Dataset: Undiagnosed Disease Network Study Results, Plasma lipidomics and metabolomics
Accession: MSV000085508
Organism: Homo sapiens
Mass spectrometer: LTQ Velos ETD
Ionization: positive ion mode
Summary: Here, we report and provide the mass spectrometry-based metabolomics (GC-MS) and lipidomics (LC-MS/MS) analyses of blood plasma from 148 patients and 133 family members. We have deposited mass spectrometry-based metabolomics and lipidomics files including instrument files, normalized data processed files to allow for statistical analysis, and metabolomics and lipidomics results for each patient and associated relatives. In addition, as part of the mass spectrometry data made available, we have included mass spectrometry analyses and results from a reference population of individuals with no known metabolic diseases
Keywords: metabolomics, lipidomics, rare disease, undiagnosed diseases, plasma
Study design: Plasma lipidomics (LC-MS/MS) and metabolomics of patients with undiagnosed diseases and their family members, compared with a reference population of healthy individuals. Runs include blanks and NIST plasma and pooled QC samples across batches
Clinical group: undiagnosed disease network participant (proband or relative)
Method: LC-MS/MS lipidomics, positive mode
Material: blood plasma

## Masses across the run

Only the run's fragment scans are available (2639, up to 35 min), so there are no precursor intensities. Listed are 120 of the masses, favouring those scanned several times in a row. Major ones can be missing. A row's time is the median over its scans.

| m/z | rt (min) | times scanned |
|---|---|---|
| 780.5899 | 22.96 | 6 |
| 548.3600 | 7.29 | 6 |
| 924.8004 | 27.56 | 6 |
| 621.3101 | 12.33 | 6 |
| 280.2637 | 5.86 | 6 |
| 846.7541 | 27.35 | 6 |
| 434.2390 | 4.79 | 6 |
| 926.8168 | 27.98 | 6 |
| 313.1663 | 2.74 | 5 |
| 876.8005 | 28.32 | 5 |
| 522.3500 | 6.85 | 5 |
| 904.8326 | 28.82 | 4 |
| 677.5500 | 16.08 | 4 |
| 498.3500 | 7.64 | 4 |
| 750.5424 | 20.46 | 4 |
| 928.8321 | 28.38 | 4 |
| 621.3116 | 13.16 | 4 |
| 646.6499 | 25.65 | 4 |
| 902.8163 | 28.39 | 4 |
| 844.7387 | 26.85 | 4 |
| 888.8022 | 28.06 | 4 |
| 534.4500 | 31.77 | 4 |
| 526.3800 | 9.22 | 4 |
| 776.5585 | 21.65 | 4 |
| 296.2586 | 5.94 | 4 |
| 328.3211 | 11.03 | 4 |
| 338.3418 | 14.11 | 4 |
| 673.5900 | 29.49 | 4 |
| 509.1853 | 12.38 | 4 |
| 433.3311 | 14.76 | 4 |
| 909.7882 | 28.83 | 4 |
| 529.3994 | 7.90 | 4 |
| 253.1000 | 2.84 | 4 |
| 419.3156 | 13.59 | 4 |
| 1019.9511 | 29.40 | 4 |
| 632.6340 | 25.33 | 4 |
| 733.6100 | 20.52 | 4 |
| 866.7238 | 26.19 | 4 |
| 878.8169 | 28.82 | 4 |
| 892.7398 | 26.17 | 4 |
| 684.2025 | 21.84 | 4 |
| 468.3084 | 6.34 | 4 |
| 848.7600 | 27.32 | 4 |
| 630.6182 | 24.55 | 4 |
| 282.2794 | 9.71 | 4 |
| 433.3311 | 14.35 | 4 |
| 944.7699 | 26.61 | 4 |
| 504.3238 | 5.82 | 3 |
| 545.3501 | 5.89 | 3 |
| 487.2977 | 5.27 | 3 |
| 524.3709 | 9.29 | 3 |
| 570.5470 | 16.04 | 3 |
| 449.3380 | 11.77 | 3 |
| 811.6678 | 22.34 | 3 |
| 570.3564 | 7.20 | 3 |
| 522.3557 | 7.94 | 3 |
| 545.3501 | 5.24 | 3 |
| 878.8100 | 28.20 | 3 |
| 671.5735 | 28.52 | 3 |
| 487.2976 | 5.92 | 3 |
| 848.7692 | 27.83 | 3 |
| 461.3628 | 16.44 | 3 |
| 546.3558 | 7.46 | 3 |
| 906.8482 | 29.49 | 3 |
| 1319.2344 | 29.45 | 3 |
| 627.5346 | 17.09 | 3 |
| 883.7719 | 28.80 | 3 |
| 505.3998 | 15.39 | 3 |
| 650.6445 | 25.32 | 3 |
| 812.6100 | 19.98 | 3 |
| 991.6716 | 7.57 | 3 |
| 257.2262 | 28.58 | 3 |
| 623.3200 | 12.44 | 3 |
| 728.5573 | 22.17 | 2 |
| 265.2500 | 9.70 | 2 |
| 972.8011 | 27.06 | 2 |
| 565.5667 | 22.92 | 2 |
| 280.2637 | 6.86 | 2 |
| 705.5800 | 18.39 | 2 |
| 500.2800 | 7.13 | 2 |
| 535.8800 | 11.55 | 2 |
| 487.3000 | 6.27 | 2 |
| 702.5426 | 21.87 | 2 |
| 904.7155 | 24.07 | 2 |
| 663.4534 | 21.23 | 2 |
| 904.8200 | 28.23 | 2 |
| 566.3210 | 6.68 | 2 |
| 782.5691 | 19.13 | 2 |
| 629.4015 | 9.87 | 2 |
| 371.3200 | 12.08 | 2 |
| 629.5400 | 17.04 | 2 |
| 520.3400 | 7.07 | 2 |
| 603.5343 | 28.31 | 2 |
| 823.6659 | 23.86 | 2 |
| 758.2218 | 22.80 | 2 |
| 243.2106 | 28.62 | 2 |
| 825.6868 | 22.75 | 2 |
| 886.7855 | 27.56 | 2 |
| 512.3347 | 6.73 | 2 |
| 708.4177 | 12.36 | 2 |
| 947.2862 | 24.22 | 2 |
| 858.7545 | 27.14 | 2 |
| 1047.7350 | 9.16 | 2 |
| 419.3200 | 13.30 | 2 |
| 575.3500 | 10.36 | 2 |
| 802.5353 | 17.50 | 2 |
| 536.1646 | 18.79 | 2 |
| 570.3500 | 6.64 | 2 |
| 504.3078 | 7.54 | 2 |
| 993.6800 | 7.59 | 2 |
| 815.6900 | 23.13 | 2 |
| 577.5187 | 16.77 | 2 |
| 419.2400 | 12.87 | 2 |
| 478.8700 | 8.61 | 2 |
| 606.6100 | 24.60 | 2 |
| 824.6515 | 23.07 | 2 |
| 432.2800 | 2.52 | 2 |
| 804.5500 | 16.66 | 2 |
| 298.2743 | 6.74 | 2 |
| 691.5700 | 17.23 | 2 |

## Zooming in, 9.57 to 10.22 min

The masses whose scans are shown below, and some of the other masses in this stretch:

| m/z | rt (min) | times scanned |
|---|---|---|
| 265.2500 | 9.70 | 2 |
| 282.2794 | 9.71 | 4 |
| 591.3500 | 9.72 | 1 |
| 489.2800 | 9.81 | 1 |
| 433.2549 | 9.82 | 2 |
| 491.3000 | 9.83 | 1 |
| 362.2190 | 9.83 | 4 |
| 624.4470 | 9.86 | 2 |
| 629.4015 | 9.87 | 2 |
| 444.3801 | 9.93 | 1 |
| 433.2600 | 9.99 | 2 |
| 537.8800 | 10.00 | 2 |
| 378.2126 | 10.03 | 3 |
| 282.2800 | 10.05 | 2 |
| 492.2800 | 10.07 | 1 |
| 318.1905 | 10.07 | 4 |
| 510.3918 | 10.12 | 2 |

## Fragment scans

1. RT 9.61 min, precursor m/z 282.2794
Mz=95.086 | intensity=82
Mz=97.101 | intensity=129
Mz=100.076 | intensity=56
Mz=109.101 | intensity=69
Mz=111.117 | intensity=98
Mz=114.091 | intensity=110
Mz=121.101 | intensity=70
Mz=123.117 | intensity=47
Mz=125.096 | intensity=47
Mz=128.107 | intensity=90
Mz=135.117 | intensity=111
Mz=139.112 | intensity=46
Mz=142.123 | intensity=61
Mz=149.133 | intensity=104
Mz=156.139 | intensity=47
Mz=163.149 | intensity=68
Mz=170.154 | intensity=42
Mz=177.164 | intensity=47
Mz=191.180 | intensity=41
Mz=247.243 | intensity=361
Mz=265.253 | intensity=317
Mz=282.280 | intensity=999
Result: A weak lead: FA 18:1 amide, C18H35NO, [M+H]+.
Peak assignments:
  95.086 C7H11+
  97.101 C7H13+
  100.076 C5H10NO+
  109.101 C8H13+
  111.117 C8H15+
  114.091 C6H12NO+
  121.101 C9H13+
  123.117 C9H15+
  125.096 C8H13O+
  128.107 C7H14NO+
  135.117 C10H15+
  139.112 C9H15O+
  142.123 C8H16NO+
  149.133 C11H17+
  156.139 C9H18NO+
  170.154 C10H20NO+
  247.243 C18H31+
  265.253 C18H33O+
  282.280 C18H36NO+ precursor

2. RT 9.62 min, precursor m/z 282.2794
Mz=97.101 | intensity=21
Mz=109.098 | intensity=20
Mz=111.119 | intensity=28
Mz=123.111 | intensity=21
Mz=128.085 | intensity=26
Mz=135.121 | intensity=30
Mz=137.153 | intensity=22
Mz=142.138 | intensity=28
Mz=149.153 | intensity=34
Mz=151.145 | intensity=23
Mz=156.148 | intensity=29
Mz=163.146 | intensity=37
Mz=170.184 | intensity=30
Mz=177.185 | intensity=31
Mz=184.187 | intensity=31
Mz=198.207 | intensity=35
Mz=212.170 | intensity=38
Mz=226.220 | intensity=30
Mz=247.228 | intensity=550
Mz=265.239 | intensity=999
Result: Composition C18H36NO+; not identified further. A better scan would help confirm this.

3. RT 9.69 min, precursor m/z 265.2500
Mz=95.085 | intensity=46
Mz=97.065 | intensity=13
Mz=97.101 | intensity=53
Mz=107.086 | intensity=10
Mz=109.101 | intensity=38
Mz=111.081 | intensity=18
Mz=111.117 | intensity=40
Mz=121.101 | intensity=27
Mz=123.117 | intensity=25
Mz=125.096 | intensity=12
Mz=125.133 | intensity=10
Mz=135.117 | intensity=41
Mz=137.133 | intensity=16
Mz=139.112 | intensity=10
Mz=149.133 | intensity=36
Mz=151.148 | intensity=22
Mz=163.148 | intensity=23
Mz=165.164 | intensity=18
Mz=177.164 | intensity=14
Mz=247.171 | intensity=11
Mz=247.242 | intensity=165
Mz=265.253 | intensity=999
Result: No formula scored well. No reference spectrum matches.

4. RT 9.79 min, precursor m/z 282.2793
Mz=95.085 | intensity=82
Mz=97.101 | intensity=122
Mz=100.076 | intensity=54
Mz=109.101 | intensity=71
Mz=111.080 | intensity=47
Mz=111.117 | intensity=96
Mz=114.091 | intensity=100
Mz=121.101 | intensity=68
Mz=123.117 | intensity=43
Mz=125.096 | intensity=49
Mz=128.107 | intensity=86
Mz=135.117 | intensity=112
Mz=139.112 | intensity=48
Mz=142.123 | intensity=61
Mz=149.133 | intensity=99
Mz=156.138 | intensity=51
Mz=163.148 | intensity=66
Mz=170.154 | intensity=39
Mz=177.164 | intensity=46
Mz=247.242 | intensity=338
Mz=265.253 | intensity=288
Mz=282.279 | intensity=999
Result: A weak lead: FA 18:1 amide, C18H35NO, [M+H]+.
Peak assignments:
  95.085 C7H11+
  97.101 C7H13+
  100.076 C5H10NO+
  109.101 C8H13+
  111.080 C7H11O+
  111.117 C8H15+
  114.091 C6H12NO+
  121.101 C9H13+
  123.117 C9H15+
  125.096 C8H13O+
  128.107 C7H14NO+
  135.117 C10H15+
  139.112 C9H15O+
  142.123 C8H16NO+
  149.133 C11H17+
  156.138 C9H18NO+
  170.154 C10H20NO+
  247.242 C18H31+
  265.253 C18H33O+
  282.279 C18H36NO+ precursor

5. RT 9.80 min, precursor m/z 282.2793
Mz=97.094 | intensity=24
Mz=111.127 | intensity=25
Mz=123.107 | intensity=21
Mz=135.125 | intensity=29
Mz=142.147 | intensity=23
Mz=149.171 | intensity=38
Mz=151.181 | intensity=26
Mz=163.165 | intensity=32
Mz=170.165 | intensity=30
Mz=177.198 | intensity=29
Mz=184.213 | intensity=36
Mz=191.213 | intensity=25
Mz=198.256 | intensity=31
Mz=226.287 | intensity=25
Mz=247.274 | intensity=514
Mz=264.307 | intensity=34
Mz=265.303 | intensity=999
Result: Ion formula probably C18H36NO+. Some main peaks are unassigned, so the spectrum may be mixed.

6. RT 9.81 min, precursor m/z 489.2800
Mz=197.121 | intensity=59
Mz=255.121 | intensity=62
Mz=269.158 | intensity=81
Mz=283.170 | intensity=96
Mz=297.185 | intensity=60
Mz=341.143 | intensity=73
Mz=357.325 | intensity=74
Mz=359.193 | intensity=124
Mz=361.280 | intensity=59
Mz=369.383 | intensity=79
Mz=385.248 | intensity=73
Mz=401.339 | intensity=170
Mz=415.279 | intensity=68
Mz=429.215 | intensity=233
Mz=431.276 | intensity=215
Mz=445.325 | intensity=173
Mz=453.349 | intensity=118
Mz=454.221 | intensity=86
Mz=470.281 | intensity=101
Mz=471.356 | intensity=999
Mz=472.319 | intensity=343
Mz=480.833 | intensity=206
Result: Ion formula probably C26H42NaO7+. A better scan would help confirm this.

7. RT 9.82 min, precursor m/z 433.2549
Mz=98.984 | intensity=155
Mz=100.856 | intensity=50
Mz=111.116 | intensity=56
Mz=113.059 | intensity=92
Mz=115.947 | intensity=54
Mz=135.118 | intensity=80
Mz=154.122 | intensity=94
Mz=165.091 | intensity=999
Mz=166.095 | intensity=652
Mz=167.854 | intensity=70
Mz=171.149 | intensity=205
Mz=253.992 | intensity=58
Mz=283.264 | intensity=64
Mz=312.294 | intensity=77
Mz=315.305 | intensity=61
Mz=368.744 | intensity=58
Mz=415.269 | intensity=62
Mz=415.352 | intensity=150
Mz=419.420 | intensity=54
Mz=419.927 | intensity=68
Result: Fragments with one fitting formula: 111.116 C8H15+. Ranked ion formulas (unconfirmed): C20H37N2O8+ 0.10. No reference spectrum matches.

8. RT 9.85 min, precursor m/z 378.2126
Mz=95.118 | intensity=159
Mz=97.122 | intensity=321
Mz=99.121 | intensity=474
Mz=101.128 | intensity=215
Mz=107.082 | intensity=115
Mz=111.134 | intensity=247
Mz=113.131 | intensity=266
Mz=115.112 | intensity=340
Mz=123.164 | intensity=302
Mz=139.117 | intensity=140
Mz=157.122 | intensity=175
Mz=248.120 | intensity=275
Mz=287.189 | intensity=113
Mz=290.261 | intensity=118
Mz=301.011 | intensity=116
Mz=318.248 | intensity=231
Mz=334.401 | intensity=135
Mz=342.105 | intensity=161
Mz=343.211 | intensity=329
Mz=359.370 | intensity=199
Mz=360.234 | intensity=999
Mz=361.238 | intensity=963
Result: Ion formula probably C17H32NO8+. A better scan would help confirm this.

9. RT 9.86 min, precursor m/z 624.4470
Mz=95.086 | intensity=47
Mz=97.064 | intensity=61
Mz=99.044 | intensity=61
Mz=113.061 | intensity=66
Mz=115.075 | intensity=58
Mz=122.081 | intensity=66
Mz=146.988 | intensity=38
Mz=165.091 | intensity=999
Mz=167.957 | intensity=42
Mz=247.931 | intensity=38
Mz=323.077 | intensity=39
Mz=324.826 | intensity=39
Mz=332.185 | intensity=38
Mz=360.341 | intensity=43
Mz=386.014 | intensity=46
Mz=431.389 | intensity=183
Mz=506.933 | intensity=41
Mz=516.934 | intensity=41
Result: Likely formula C35H58O8 ([M+NH4]+, ion C35H62NO8+). Class: Prenol lipids.
Peak assignments:
  95.086 C7H11+
  97.064 C6H9O+
  99.044 C5H7O2+
  113.061 C6H9O2+
  115.075 C6H11O2+
  165.091 C10H13O2+
  431.389 C29H51O2+
Candidates for C35H58O8 [M+NH4]+, with the chance of each:
  0.13 Cc1c(C)c2c(c(C)c1OC1OC(C(=O)O)C(O)C(O)C1O)CCC(C)(CCCC(C)CCCC(C)CCCC(C)C)O2 (in silico)
  0.87 not listed

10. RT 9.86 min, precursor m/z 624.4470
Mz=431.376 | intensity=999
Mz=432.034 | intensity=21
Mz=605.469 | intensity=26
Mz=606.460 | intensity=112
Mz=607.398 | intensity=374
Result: Ion formula probably C35H62NO8+. Class: Prenol lipids. A better scan would help confirm this.
Peak assignments:
  431.376 C28H49NO2+•

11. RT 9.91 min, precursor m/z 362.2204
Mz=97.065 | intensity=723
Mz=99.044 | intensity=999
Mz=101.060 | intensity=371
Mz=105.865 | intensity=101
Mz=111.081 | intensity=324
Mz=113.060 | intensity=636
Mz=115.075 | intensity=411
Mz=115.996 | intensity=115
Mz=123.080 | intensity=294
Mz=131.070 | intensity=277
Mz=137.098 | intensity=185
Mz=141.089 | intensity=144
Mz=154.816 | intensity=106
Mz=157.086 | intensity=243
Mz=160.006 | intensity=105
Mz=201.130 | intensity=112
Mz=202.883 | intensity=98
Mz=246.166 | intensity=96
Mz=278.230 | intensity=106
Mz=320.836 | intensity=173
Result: Fragments with one fitting formula: 157.086 C8H13O3+, 115.075 C6H11O2+, 113.060 C6H9O2+, 111.081 C7H11O+, 101.060 C5H9O2+, 99.044 C5H7O2+, 97.065 C6H9O+. No formula scored well. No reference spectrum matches.

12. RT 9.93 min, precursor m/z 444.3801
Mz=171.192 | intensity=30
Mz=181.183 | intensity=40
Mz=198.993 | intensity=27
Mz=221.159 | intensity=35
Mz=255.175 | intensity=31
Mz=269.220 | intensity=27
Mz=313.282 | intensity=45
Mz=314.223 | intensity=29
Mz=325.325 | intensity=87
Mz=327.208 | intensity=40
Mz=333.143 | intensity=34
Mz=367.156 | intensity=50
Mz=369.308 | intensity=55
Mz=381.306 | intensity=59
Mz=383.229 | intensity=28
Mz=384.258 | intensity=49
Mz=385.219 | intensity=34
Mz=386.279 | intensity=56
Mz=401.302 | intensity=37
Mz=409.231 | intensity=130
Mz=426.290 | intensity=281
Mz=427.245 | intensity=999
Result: Likely siloxane background ion. A better scan would help confirm this.

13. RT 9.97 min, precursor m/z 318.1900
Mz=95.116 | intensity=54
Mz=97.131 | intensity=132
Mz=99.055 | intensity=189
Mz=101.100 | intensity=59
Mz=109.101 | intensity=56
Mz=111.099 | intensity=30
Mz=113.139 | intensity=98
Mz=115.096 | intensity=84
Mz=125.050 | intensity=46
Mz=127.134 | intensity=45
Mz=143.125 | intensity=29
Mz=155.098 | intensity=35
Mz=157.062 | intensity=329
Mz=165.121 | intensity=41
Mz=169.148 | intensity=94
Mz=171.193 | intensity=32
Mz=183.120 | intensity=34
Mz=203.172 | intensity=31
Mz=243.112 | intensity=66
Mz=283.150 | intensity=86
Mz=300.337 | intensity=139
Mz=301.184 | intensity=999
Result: Composition C15H28NO6+; not identified further. A better scan would help confirm this. Some main peaks are unassigned, so the spectrum may be mixed.

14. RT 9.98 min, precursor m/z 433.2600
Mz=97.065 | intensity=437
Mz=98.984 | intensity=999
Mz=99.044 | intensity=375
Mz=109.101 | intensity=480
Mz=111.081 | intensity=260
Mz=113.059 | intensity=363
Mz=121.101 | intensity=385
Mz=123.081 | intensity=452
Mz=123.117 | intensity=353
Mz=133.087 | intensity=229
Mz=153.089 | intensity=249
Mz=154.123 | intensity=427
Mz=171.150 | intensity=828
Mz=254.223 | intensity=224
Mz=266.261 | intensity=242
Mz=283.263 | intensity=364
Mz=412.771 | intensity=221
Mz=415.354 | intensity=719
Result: Fragments with one fitting formula: 171.150 C9H19N2O+, 154.123 C9H16NO+, 133.087 C6H13O3+, 123.117 C9H15+, 123.081 C8H11O+, 121.101 C9H13+, 109.101 C8H13+, 99.044 C5H7O2+, 97.065 C6H9O+. No formula scored well. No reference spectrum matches.

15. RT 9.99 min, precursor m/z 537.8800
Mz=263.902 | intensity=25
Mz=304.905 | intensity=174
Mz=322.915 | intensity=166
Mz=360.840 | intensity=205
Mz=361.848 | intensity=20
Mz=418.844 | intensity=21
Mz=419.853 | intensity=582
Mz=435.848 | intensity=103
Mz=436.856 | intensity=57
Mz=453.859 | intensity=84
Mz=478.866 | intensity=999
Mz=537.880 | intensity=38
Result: Likely inorganic or metal-containing ion.

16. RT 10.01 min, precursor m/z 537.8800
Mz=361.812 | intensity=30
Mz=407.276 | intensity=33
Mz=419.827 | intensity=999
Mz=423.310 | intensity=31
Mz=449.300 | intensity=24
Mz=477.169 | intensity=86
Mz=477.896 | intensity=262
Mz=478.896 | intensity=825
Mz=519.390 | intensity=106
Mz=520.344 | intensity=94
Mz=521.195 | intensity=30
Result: Likely inorganic or metal-containing ion. A better scan would help confirm this.

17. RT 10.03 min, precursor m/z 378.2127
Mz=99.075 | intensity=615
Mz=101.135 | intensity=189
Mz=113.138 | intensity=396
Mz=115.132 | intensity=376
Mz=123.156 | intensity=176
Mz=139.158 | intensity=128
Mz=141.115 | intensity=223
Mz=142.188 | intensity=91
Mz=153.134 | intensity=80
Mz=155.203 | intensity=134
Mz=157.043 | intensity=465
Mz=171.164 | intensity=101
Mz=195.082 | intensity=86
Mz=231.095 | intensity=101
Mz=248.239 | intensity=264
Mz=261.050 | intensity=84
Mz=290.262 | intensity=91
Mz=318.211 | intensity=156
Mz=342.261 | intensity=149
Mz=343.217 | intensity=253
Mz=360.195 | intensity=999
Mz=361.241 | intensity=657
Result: Ion formula probably C17H32NO8+. A better scan would help confirm this.

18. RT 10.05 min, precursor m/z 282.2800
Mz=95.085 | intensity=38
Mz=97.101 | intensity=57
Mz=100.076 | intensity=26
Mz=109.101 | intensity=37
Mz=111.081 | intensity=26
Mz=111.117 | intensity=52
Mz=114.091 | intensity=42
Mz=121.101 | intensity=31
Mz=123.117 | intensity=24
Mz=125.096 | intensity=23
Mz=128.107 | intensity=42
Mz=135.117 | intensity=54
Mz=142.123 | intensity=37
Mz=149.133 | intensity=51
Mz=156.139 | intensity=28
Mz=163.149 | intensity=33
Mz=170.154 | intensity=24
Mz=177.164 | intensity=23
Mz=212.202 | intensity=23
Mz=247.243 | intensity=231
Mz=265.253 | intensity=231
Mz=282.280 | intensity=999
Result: A weak lead: FA 18:1 amide, C18H35NO, [M+H]+.
Peak assignments:
  95.085 C7H11+
  97.101 C7H13+
  100.076 C5H10NO+
  109.101 C8H13+
  111.081 C7H11O+
  111.117 C8H15+
  114.091 C6H12NO+
  121.101 C9H13+
  123.117 C9H15+
  125.096 C8H13O+
  128.107 C7H14NO+
  135.117 C10H15+
  142.123 C8H16NO+
  149.133 C11H17+
  156.139 C9H18NO+
  170.154 C10H20NO+
  212.202 C13H26NO+
  247.243 C18H31+
  265.253 C18H33O+
  282.280 C18H36NO+ precursor

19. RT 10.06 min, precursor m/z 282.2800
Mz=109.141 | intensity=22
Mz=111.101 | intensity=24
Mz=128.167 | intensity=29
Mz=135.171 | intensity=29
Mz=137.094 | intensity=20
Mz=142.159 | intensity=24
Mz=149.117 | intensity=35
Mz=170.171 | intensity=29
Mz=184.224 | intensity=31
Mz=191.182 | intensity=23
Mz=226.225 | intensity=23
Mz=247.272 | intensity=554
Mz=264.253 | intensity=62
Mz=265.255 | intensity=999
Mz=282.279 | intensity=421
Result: Composition C18H36NO+; not identified further. A better scan would help confirm this.

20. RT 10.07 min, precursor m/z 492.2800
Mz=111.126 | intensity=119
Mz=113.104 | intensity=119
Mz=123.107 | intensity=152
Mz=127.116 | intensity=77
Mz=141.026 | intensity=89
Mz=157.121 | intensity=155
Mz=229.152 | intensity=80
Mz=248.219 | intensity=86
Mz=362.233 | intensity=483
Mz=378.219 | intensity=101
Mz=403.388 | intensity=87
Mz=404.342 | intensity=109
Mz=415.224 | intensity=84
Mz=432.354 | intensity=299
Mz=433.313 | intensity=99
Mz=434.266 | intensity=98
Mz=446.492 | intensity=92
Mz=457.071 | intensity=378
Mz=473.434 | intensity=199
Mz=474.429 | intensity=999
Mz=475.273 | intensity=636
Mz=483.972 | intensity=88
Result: Composition C23H42NO10+; not identified further. A better scan would help confirm this.

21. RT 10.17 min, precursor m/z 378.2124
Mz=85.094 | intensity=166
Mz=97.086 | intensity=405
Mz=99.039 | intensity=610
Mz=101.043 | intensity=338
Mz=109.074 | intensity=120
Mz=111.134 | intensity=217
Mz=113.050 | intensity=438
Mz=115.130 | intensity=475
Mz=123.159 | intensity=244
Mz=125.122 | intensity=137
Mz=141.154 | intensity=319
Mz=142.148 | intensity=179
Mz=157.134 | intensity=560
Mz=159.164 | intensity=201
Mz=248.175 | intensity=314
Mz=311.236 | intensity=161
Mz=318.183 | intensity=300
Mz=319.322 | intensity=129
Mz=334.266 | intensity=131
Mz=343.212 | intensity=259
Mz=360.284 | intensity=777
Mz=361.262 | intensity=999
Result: Fragments with one fitting formula: 157.134 C8H17N2O+. No formula scored well. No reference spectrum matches.

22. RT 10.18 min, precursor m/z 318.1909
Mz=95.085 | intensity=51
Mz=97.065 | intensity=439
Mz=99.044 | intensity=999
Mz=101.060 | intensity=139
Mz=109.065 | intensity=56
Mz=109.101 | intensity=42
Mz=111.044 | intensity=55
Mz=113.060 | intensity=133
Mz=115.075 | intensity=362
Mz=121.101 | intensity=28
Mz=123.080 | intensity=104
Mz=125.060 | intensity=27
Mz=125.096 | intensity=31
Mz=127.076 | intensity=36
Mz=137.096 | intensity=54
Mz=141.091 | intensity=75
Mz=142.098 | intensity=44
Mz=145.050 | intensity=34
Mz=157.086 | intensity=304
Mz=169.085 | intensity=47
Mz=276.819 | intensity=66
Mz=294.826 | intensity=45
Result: Likely formula C15H24O6 ([M+NH4]+, ion C15H28NO6+).
Peak assignments:
  95.085 C7H11+
  97.065 C6H9O+
  99.044 C5H7O2+
  101.060 C5H9O2+
  109.065 C7H9O+
  109.101 C8H13+
  111.044 C6H7O2+
  113.060 C6H9O2+
  115.075 C6H11O2+
  123.080 C8H11O+
  137.096 C9H13O+
  141.091 C8H13O2+
  157.086 C8H13O3+
  169.085 C9H13O3+
Candidates for C15H24O6 [M+NH4]+, with the chance of each:
  0.11 CC=COC1C(C2COC(C)(C)O2)OC2OC(C)(C)OC21
  0.89 not listed

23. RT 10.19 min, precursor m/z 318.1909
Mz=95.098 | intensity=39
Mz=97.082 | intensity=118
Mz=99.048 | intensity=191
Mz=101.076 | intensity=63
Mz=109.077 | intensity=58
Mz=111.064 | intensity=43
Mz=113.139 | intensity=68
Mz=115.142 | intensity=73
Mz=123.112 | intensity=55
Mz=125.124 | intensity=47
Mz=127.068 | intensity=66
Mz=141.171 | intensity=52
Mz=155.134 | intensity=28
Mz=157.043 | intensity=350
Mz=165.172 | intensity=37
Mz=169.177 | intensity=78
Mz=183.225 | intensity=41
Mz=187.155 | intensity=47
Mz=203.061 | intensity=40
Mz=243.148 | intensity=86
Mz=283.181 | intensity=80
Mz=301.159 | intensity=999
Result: Ion formula probably C15H28NO6+. A better scan would help confirm this. Some main peaks are unassigned, so the spectrum may be mixed.

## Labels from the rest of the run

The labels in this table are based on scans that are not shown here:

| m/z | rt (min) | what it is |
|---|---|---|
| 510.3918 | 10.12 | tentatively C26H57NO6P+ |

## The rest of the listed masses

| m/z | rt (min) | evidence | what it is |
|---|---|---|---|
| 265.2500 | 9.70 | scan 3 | unassigned |
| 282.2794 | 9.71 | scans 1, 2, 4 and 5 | tentatively FA 18:1 amide, C18H35NO [M+H]+, usually a lab contaminant |
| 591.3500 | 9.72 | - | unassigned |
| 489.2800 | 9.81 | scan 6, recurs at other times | tentatively C26H42NaO7+ (perhaps background, or a peak's tail) |
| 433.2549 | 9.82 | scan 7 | unassigned |
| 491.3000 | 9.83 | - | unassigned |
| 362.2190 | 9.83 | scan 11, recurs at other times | unassigned (perhaps background, or a peak's tail) |
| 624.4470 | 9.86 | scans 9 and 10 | probably C35H58O8 [M+NH4]+ |
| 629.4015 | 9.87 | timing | probably [M+Na]+ of the molecule that gives 624.4470 (C35H58O8) |
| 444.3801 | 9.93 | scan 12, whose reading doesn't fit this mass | unassigned |
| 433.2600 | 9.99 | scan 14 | unassigned |
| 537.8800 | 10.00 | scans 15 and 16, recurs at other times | probably an inorganic or metal-containing ion (perhaps background, or a peak's tail) |
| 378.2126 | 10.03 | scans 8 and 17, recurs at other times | tentatively C17H32NO8+ (perhaps background, or a peak's tail) |
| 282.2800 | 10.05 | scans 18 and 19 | tentatively FA 18:1 amide, C18H35NO [M+H]+, usually a lab contaminant |
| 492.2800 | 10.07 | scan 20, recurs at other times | probably C23H42NO10+ (perhaps background, or a peak's tail) |
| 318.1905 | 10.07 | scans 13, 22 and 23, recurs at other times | probably C15H24O6 [M+NH4]+ (perhaps background, or a peak's tail) |

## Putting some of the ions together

- At 9.86 min, 2 masses probably come from one molecule, C35H58O8: 624.4470 [M+NH4]+ and 629.4015 [M+Na]+.